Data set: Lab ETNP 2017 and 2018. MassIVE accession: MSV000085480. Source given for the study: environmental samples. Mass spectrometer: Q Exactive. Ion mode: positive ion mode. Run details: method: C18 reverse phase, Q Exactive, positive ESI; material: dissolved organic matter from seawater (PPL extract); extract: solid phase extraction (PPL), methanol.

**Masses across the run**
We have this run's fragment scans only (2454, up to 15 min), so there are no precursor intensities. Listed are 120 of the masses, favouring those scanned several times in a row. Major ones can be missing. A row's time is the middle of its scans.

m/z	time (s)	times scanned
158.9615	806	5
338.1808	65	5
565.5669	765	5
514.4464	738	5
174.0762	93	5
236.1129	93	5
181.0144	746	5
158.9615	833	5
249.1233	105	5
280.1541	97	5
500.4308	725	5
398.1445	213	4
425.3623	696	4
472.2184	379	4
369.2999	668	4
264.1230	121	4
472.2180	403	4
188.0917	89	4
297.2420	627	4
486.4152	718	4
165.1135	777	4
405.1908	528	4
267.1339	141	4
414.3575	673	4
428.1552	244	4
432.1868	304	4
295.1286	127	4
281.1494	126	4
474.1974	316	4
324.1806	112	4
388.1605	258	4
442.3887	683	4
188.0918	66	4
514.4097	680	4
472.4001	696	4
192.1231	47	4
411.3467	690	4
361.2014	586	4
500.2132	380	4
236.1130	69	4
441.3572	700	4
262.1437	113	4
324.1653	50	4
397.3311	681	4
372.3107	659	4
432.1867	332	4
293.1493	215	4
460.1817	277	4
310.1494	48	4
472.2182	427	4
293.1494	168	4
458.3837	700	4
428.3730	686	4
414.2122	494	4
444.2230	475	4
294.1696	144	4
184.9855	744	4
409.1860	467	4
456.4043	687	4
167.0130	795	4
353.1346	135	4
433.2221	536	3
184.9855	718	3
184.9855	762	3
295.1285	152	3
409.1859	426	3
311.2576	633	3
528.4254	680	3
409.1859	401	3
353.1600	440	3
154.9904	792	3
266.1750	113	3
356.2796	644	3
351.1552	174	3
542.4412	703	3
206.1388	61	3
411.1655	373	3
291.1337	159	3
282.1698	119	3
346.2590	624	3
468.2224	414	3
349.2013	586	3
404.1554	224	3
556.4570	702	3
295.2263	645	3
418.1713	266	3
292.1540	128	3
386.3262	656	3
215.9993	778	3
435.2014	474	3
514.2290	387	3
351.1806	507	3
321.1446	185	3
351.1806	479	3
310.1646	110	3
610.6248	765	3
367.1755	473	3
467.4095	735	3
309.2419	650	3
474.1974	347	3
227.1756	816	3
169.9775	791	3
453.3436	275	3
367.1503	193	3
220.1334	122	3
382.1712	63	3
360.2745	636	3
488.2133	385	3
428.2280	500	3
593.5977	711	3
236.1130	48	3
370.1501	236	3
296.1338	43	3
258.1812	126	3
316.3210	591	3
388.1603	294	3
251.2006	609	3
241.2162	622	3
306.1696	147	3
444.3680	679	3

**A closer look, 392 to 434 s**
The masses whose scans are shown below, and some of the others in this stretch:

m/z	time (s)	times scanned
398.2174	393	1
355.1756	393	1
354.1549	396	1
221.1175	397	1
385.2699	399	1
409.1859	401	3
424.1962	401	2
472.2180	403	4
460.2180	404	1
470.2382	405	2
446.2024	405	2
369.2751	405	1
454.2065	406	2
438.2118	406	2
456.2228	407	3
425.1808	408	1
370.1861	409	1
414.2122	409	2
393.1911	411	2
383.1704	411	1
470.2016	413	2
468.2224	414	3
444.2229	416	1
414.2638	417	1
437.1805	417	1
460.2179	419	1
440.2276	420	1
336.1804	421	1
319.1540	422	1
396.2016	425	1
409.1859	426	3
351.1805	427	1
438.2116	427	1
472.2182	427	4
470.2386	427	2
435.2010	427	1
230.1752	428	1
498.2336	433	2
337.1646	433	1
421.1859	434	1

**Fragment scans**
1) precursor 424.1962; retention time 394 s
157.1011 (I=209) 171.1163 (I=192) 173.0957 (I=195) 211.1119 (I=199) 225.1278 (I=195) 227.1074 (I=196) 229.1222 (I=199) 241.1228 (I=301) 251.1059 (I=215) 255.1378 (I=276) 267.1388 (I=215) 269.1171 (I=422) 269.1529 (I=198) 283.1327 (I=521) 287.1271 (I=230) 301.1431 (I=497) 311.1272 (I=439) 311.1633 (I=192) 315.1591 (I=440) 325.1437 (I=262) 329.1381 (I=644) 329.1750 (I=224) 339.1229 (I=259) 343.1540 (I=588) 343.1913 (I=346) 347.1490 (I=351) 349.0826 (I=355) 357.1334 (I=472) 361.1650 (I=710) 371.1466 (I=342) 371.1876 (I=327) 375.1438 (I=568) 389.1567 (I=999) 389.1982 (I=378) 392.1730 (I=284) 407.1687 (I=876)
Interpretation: Ion C21H30NO8+, likely [M+NH4]+ of C21H26O8; structure open.
Peak formulas, by exact mass:
407.1687 C21H27O8+ (NH3 lost)
375.1438 C20H23O7+
361.1650 C20H25O6+ (CH5NO2 lost)
357.1334 C20H21O6+
347.1490 C19H23O6+ (C2H7NO2 lost)
343.1540 C20H23O5+
339.1229 C20H19O5+
329.1750 C20H25O4+ (CH5NO4 lost)
329.1381 C19H21O5+
325.1437 C20H21O4+
315.1591 C19H23O4+ (C2H7NO4 lost)
311.1633 C20H23O3+
311.1272 C19H19O4+
301.1431 C18H21O4+ (C3H9NO4 lost)
287.1271 C17H19O4+ (C4H11NO4 lost)
283.1327 C18H19O3+
269.1529 C18H21O2+ (C3H9NO6 lost)
267.1388 C18H19O2+
255.1378 C17H19O2+ (C4H11NO6 lost)
241.1228 C16H17O2+ (C5H13NO6 lost)
229.1222 C15H17O2+ (C6H13NO6 lost)
227.1074 C15H15O2+ (C6H15NO6 lost)
225.1278 C16H17O+ (C5H13NO7 lost)
211.1119 C15H15O+
173.0957 C12H13O+
171.1163 C13H15+
157.1011 C12H13+

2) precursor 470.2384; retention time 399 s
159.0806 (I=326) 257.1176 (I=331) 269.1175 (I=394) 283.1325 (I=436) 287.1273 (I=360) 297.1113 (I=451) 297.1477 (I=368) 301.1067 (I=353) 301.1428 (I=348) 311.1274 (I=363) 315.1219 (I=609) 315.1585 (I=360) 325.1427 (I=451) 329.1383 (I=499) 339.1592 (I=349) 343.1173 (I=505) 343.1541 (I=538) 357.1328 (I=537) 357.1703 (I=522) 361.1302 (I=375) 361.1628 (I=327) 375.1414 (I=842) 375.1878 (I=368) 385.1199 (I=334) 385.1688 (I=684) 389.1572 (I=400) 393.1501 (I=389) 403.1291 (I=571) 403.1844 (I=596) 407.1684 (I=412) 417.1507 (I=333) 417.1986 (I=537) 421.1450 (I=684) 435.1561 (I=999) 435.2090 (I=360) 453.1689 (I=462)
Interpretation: Composition C23H36NO9+; not identified further. Much of the strong signal is not assigned to this ion.

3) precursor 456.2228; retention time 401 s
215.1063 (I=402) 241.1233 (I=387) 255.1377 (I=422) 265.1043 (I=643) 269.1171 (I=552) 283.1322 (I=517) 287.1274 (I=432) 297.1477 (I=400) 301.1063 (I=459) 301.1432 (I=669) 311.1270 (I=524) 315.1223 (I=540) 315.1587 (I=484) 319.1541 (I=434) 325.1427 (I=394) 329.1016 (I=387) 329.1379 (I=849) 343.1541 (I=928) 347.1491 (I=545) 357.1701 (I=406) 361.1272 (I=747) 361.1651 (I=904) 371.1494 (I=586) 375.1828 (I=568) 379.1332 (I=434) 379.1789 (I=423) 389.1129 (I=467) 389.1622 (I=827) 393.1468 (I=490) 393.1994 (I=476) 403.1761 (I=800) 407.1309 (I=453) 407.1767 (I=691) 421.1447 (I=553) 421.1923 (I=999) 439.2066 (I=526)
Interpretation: Composition C22H34NO9+; not identified further.

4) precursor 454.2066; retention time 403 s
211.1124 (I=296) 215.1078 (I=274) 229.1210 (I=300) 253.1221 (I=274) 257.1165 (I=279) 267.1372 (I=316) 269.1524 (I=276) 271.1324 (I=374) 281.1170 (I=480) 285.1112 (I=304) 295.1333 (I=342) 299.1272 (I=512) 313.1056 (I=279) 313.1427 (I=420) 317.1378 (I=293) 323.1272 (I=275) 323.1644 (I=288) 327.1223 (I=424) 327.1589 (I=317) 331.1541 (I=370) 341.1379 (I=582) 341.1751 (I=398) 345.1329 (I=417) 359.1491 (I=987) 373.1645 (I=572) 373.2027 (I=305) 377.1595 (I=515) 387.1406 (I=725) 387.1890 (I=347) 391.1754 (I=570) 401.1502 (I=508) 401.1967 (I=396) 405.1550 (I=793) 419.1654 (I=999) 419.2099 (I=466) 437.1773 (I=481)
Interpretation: Composition C22H32NO9+; not identified further.
Peak formulas, by exact mass:
405.1550 C21H25O8+
391.1754 C21H27O7+ (CH5NO2 lost)
387.1890 C18H29NO8+•
377.1595 C20H25O7+ (C2H7NO2 lost)
373.1645 C21H25O6+
359.1491 C20H23O6+
345.1329 C19H21O6+
341.1751 C21H25O4+
341.1379 C20H21O5+
331.1541 C19H23O5+ (C3H9NO4 lost)
327.1589 C20H23O4+
327.1223 C19H19O5+
323.1644 C21H23O3+
323.1272 C20H19O4+
317.1378 C18H21O5+ (C4H11NO4 lost)
313.1427 C19H21O4+
295.1333 C19H19O3+
271.1324 C17H19O3+ (C5H13NO6 lost)
269.1524 C18H21O2+ (C4H11NO7 lost)
257.1165 C16H17O3+ (C6H15NO6 lost)
229.1210 C15H17O2+
215.1078 C14H15O2+
211.1124 C15H15O+

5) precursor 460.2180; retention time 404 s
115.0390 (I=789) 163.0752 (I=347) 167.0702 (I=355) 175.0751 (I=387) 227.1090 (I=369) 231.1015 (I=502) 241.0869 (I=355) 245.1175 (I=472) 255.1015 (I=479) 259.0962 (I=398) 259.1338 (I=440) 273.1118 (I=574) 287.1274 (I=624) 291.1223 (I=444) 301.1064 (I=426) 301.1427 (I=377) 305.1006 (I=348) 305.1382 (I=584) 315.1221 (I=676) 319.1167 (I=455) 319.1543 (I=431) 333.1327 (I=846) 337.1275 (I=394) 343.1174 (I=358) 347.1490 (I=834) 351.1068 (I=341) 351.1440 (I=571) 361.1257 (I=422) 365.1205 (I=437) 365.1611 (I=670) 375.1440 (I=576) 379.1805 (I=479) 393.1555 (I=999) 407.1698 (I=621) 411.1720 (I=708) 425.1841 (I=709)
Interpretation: Ion C21H34NO10+, likely [M+NH4]+ of C21H30O10; structure open.
Peak formulas, by exact mass:
407.1698 C21H27O8+ (2 H2O + NH3 lost)
393.1555 C20H25O8+
375.1440 C20H23O7+
365.1611 C19H25O7+
351.1440 C18H23O7+
347.1490 C19H23O6+
343.1174 C19H19O6+
333.1327 C18H21O6+
319.1543 C18H23O5+
315.1221 C18H19O5+
301.1427 C18H21O4+
245.1175 C15H17O3+
241.0869 C15H13O3+
231.1015 C14H15O3+
175.0751 C11H11O2+
167.0702 C9H11O3+
163.0752 C10H11O2+
115.0390 C5H7O3+

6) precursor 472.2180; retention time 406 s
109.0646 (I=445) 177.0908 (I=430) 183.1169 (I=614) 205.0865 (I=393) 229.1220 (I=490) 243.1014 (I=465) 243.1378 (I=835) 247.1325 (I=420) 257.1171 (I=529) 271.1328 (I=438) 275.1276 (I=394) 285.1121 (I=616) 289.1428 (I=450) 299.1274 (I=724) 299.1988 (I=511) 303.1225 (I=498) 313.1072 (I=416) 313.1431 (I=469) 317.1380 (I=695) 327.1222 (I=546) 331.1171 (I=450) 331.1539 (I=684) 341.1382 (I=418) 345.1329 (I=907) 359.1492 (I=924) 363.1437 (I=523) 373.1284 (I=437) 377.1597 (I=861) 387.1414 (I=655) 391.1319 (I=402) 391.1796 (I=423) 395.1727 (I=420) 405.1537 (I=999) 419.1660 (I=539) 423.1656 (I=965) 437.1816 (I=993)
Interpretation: Ion C22H34NO10+, likely [M+NH4]+ of C22H30O10; structure open.
Peak formulas, by exact mass:
437.1816 C22H29O9+ (H2O + NH3 lost)
423.1656 C21H27O9+
405.1537 C21H25O8+
377.1597 C20H25O7+
373.1284 C20H21O7+
363.1437 C19H23O7+
359.1492 C20H23O6+
345.1329 C19H21O6+
341.1382 C20H21O5+
331.1539 C19H23O5+
327.1222 C19H19O5+
313.1431 C19H21O4+
299.1988 C20H27O2+ (C2H7NO8 lost)
289.1428 C17H21O4+ (C5H13NO6 lost)
275.1276 C16H19O4+ (C6H15NO6 lost)
257.1171 C16H17O3+
247.1325 C15H19O3+
243.1378 C16H19O2+
243.1014 C15H15O3+
229.1220 C15H17O2+
205.0865 C12H13O3+
183.1169 C14H15+
177.0908 C11H13O2+
109.0646 C7H9O+

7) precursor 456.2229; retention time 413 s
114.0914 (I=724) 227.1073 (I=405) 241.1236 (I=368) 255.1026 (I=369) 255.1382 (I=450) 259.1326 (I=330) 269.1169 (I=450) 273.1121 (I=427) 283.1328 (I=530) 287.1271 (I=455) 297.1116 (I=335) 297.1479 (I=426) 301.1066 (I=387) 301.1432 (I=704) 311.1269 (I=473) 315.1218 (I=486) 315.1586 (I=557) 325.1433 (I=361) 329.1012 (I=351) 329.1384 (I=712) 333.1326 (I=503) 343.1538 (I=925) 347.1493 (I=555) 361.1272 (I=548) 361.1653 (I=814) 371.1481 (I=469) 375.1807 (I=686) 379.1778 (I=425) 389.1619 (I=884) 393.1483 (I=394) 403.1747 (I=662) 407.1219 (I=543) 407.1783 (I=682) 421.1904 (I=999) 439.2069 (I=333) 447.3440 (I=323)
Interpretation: Composition C22H34NO9+; not identified further.
Peak formulas, by exact mass:
403.1747 C22H27O7+ (2 H2O + NH3 lost)
375.1807 C21H27O6+
371.1481 C21H23O6+
361.1653 C20H25O6+
361.1272 C19H21O7+
347.1493 C19H23O6+
343.1538 C20H23O5+
329.1384 C19H21O5+
325.1433 C20H21O4+
315.1586 C19H23O4+
311.1269 C19H19O4+
297.1479 C19H21O3+
259.1326 C16H19O3+ (C6H15NO6 lost)
241.1236 C16H17O2+
227.1073 C15H15O2+

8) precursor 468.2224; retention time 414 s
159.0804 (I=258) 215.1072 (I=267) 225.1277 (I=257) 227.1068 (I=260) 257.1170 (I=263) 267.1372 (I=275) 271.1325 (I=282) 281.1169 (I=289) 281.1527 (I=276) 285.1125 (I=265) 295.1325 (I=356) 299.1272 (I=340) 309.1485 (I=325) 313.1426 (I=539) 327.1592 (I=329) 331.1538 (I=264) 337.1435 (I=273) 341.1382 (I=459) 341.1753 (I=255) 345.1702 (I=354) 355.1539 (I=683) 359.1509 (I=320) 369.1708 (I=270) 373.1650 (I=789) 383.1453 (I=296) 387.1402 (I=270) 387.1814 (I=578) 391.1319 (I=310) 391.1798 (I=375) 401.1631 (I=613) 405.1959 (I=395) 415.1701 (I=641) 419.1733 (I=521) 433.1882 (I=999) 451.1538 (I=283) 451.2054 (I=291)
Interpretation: Ion C23H34NO9+, likely [M+NH4]+ of C23H30O9; structure open.
Peak formulas, by exact mass:
387.1814 C22H27O6+
373.1650 C21H25O6+
369.1708 C22H25O5+
359.1509 C20H23O6+
355.1539 C21H23O5+
345.1702 C20H25O5+ (C3H9NO4 lost)
341.1753 C21H25O4+
341.1382 C20H21O5+
337.1435 C21H21O4+
331.1538 C19H23O5+ (C4H11NO4 lost)
327.1592 C20H23O4+
309.1485 C20H21O3+
271.1325 C17H19O3+ (C6H15NO6 lost)
257.1170 C16H17O3+
227.1068 C15H15O2+
225.1277 C16H17O+
215.1072 C14H15O2+
159.0804 C11H11O+

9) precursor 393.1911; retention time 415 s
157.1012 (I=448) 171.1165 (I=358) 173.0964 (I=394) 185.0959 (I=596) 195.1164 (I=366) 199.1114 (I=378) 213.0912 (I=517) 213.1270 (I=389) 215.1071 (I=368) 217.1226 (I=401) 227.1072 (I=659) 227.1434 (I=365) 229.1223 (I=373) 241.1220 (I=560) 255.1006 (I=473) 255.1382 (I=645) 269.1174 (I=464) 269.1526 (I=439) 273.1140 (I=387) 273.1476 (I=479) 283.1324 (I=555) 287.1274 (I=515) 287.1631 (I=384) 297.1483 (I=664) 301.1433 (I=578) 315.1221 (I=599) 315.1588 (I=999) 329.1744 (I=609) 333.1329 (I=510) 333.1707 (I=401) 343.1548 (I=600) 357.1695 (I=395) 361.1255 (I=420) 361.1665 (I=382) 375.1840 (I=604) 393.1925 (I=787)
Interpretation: Ion C21H29O7+, likely [M+H]+ of C21H28O7; structure open.
Peak formulas, by exact mass:
393.1925 C21H29O7+ (precursor)
361.1665 C20H25O6+ (CH4O lost)
357.1695 C21H25O5+ (2 H2O lost)
343.1548 C20H23O5+
333.1707 C19H25O5+ (C2H4O2 lost)
333.1329 C18H21O6+ (C3H8O lost)
329.1744 C20H25O4+ (CH2O2 + H2O lost)
315.1588 C19H23O4+ (C2H6O3 lost)
315.1221 C18H19O5+
301.1433 C18H21O4+ (C3H8O3 lost)
297.1483 C19H21O3+
287.1631 C18H23O3+ (C3H6O4 lost)
287.1274 C17H19O4+ (C4H10O3 lost)
283.1324 C18H19O3+
273.1476 C17H21O3+ (C4H8O4 lost)
269.1526 C18H21O2+ (C3H8O5 lost)
255.1382 C17H19O2+ (C4H10O5 lost)
241.1220 C16H17O2+ (C5H12O5 lost)
229.1223 C15H17O2+ (C6H12O5 lost)
227.1434 C16H19O+ (C5H10O6 lost)
227.1072 C15H15O2+ (C6H14O5 lost)
217.1226 C14H17O2+ (C7H12O5 lost)
215.1071 C14H15O2+ (C7H14O5 lost)
213.1270 C15H17O+ (C6H12O6 lost)
213.0912 C14H13O2+ (C7H16O5 lost)
199.1114 C14H15O+ (C7H14O6 lost)
195.1164 C15H15+ (C6H14O7 lost)
185.0959 C13H13O+
173.0964 C12H13O+
171.1165 C13H15+
157.1012 C12H13+

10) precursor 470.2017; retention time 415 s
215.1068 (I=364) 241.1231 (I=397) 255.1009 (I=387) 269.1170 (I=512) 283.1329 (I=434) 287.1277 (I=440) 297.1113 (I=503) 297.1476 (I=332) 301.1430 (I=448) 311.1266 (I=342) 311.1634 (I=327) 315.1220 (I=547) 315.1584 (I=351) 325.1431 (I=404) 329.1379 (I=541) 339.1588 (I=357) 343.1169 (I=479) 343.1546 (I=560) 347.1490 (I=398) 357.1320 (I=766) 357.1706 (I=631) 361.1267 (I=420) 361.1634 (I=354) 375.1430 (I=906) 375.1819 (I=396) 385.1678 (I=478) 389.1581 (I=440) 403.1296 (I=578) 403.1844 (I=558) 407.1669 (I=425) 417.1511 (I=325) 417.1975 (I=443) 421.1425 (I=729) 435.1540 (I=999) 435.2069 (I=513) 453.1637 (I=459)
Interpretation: Composition C22H32NO10+; not identified further.
Peak formulas, by exact mass:
417.1975 C19H31NO9+•
403.1844 C18H29NO9+•
389.1581 C21H25O7+
375.1819 C21H27O6+ (CH5NO4 lost)
375.1430 C20H23O7+
361.1634 C20H25O6+ (C2H7NO4 lost)
361.1267 C19H21O7+
357.1706 C21H25O5+
357.1320 C20H21O6+
347.1490 C19H23O6+ (C3H9NO4 lost)
343.1546 C20H23O5+
343.1169 C19H19O6+
339.1588 C21H23O4+
329.1379 C19H21O5+
325.1431 C20H21O4+
315.1584 C19H23O4+ (C3H9NO6 lost)
311.1634 C20H23O3+
311.1266 C19H19O4+
301.1430 C18H21O4+ (C4H11NO6 lost)
297.1476 C19H21O3+
287.1277 C17H19O4+ (C5H13NO6 lost)
255.1009 C16H15O3+
241.1231 C16H17O2+
215.1068 C14H15O2+

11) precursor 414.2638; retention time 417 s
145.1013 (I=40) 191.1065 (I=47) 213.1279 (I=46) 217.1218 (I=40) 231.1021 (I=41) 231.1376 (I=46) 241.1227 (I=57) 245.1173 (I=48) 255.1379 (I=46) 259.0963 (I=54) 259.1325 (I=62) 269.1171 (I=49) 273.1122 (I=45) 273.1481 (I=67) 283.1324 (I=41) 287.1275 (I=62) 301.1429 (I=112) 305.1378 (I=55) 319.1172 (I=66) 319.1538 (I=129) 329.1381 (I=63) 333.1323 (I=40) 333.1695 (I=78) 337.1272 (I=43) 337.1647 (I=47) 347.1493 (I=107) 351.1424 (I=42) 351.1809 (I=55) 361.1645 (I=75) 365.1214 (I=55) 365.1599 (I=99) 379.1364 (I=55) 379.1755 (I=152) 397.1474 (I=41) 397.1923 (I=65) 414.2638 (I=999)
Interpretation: Tentative composition C25H36NO4+.

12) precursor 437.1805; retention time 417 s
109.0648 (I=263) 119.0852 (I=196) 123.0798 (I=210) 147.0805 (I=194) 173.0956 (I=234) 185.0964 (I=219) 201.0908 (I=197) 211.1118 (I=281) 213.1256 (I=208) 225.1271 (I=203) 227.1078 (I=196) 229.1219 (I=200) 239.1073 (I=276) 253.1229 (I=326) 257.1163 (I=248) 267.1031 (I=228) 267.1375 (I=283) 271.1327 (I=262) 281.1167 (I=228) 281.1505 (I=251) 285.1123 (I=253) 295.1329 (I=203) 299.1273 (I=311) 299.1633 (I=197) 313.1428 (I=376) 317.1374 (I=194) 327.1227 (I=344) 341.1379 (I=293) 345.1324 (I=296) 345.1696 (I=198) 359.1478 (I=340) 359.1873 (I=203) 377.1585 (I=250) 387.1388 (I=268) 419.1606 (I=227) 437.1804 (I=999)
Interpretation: Ion C22H29O9+, likely [M+H]+ of C22H28O9; structure open.
Peak formulas, by exact mass:
437.1804 C22H29O9+ (precursor)
377.1585 C20H25O7+ (C2H4O2 lost)
359.1478 C20H23O6+ (C2H6O3 lost)
345.1696 C20H25O5+ (C2H4O4 lost)
345.1324 C19H21O6+ (C3H8O3 lost)
341.1379 C20H21O5+
327.1227 C19H19O5+
317.1374 C18H21O5+ (C4H8O4 lost)
313.1428 C19H21O4+ (C3H8O5 lost)
299.1633 C19H23O3+ (C3H6O6 lost)
299.1273 C18H19O4+ (C4H10O5 lost)
295.1329 C19H19O3+
285.1123 C17H17O4+ (C5H12O5 lost)
271.1327 C17H19O3+ (C5H10O6 lost)
267.1375 C18H19O2+ (C4H10O7 lost)
257.1163 C16H17O3+ (C6H12O6 lost)
253.1229 C17H17O2+ (C5H12O7 lost)
239.1073 C16H15O2+ (C6H14O7 lost)
229.1219 C15H17O2+
227.1078 C15H15O2+
225.1271 C16H17O+
211.1118 C15H15O+
201.0908 C13H13O2+
185.0964 C13H13O+
173.0956 C12H13O+
147.0805 C10H11O+
123.0798 C8H11O+
119.0852 C9H11+
109.0648 C7H9O+

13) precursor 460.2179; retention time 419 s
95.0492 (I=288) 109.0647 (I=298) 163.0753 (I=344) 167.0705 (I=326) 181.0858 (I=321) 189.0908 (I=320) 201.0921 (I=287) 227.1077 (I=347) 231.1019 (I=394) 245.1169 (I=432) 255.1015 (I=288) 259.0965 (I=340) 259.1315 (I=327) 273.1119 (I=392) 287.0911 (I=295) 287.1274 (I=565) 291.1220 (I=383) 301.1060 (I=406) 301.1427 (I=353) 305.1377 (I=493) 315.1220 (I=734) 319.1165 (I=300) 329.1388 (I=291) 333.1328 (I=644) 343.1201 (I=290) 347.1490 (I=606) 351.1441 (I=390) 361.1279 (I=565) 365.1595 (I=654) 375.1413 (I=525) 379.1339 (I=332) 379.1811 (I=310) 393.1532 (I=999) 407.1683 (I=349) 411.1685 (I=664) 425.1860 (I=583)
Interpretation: Ion C21H34NO10+, likely [M+NH4]+ of C21H30O10; structure open.
Peak formulas, by exact mass:
407.1683 C21H27O8+ (2 H2O + NH3 lost)
393.1532 C20H25O8+
365.1595 C19H25O7+
361.1279 C19H21O7+
351.1441 C18H23O7+
347.1490 C19H23O6+
333.1328 C18H21O6+
329.1388 C19H21O5+
315.1220 C18H19O5+
301.1427 C18H21O4+
245.1169 C15H17O3+
231.1019 C14H15O3+
227.1077 C15H15O2+
201.0921 C13H13O2+
189.0908 C12H13O2+
181.0858 C10H13O3+
167.0705 C9H11O3+
163.0753 C10H11O2+
109.0647 C7H9O+
95.0492 C6H7O+

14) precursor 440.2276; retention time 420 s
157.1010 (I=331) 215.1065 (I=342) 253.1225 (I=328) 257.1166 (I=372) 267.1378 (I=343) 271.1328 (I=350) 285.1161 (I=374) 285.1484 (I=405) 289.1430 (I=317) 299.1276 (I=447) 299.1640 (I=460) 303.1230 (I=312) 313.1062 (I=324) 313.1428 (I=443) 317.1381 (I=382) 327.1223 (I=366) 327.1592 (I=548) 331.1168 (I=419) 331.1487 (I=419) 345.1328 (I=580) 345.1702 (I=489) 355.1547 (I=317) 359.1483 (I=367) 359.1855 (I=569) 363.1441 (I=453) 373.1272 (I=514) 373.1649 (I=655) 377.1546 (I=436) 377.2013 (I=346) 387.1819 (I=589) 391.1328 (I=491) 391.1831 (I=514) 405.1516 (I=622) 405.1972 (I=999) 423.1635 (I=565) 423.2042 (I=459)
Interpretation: Ion C22H34NO8+, likely [M+NH4]+ of C22H30O8; structure open.

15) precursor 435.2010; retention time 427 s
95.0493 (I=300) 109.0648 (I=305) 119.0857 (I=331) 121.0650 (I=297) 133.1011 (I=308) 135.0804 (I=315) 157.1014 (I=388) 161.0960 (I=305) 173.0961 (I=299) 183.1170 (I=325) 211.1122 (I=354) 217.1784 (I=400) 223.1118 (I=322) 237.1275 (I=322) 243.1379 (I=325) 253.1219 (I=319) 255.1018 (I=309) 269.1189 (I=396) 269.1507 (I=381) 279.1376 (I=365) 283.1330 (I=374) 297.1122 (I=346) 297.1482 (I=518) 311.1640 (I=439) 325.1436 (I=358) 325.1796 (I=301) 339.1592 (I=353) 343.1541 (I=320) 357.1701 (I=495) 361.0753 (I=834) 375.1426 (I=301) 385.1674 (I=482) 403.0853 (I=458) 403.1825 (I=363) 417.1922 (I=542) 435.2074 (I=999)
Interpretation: Tentative composition C23H31O8+.
Peak formulas, by exact mass:
417.1922 C23H29O7+ (H2O lost)
375.1426 C20H23O7+ (C3H8O lost)
357.1701 C21H25O5+ (C2H6O3 lost)
343.1541 C20H23O5+ (C3H8O3 lost)
339.1592 C21H23O4+
325.1796 C21H25O3+ (C2H6O5 lost)
325.1436 C20H21O4+
311.1640 C20H23O3+ (C3H8O5 lost)
297.1482 C19H21O3+ (C4H10O5 lost)
283.1330 C18H19O3+ (C5H12O5 lost)
255.1018 C16H15O3+ (C7H16O5 lost)
253.1219 C17H17O2+ (C6H14O6 lost)
243.1379 C16H19O2+ (C7H12O6 lost)
237.1275 C17H17O+ (C6H14O7 lost)
223.1118 C16H15O+
211.1122 C15H15O+
183.1170 C14H15+
173.0961 C12H13O+
161.0960 C11H13O+
157.1014 C12H13+
135.0804 C9H11O+
133.1011 C10H13+
121.0650 C8H9O+
119.0857 C9H11+
109.0648 C7H9O+
95.0493 C6H7O+

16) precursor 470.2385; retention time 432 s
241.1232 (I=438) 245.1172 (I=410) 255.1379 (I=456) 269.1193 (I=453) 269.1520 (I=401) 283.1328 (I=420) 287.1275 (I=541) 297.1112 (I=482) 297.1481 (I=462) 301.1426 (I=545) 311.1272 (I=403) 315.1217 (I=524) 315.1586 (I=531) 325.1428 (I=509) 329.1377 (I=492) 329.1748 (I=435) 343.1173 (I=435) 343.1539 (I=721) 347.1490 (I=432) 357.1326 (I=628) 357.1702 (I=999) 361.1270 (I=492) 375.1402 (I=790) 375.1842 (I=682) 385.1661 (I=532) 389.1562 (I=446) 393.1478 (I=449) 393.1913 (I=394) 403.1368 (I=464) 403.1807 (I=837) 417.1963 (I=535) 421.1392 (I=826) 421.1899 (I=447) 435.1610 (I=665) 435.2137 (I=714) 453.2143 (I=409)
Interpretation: Ion C23H36NO9+, likely [M+NH4]+ of C23H32O9; structure open.

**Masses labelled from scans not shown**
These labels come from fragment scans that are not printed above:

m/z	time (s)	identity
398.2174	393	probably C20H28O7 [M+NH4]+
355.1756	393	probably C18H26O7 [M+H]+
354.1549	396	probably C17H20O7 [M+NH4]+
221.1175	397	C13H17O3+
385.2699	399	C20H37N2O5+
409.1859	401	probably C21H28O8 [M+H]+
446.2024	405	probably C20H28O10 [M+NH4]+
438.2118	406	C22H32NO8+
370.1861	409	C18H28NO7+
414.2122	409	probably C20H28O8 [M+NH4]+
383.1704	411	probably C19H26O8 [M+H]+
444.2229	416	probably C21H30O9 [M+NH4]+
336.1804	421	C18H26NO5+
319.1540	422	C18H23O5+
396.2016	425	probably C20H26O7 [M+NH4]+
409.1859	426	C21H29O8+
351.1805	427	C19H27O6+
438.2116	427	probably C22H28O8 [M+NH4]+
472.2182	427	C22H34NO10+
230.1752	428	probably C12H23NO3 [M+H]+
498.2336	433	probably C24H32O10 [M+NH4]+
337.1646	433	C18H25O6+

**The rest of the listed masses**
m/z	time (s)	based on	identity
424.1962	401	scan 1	probably C21H26O8 [M+NH4]+
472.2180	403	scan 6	probably C22H30O10 [M+NH4]+
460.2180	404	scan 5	probably C21H30O10 [M+NH4]+
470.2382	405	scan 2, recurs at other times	probably C23H36NO9+ (the spectrum may be mixed) (perhaps background, or a peak's tail)
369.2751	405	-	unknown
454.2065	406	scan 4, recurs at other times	C22H32NO9+ (perhaps background, or a peak's tail)
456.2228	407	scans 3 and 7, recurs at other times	probably C22H34NO9+ (perhaps background, or a peak's tail)
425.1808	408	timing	probably [M+H-H2O]+ of the molecule that gives 460.2180 (C21H30O10)
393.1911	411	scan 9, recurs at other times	probably C21H28O7 [M+H]+ (perhaps background, or a peak's tail)
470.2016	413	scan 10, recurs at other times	C22H32NO10+ (perhaps background, or a peak's tail)
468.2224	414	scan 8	probably C23H30O9 [M+NH4]+
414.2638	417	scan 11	tentatively C25H36NO4+
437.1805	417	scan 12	probably C22H28O9 [M+H]+
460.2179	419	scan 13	probably C21H30O10 [M+NH4]+
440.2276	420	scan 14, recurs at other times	probably C22H30O8 [M+NH4]+ (perhaps background, or a peak's tail)
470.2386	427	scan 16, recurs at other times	probably C23H32O9 [M+NH4]+ (perhaps background, or a peak's tail)
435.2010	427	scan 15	tentatively C23H31O8+
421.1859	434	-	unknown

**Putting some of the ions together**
- At 404 s, 2 masses probably come from one molecule, C21H30O10: 460.2180 [M+NH4]+ and 425.1808 [M+H-H2O]+.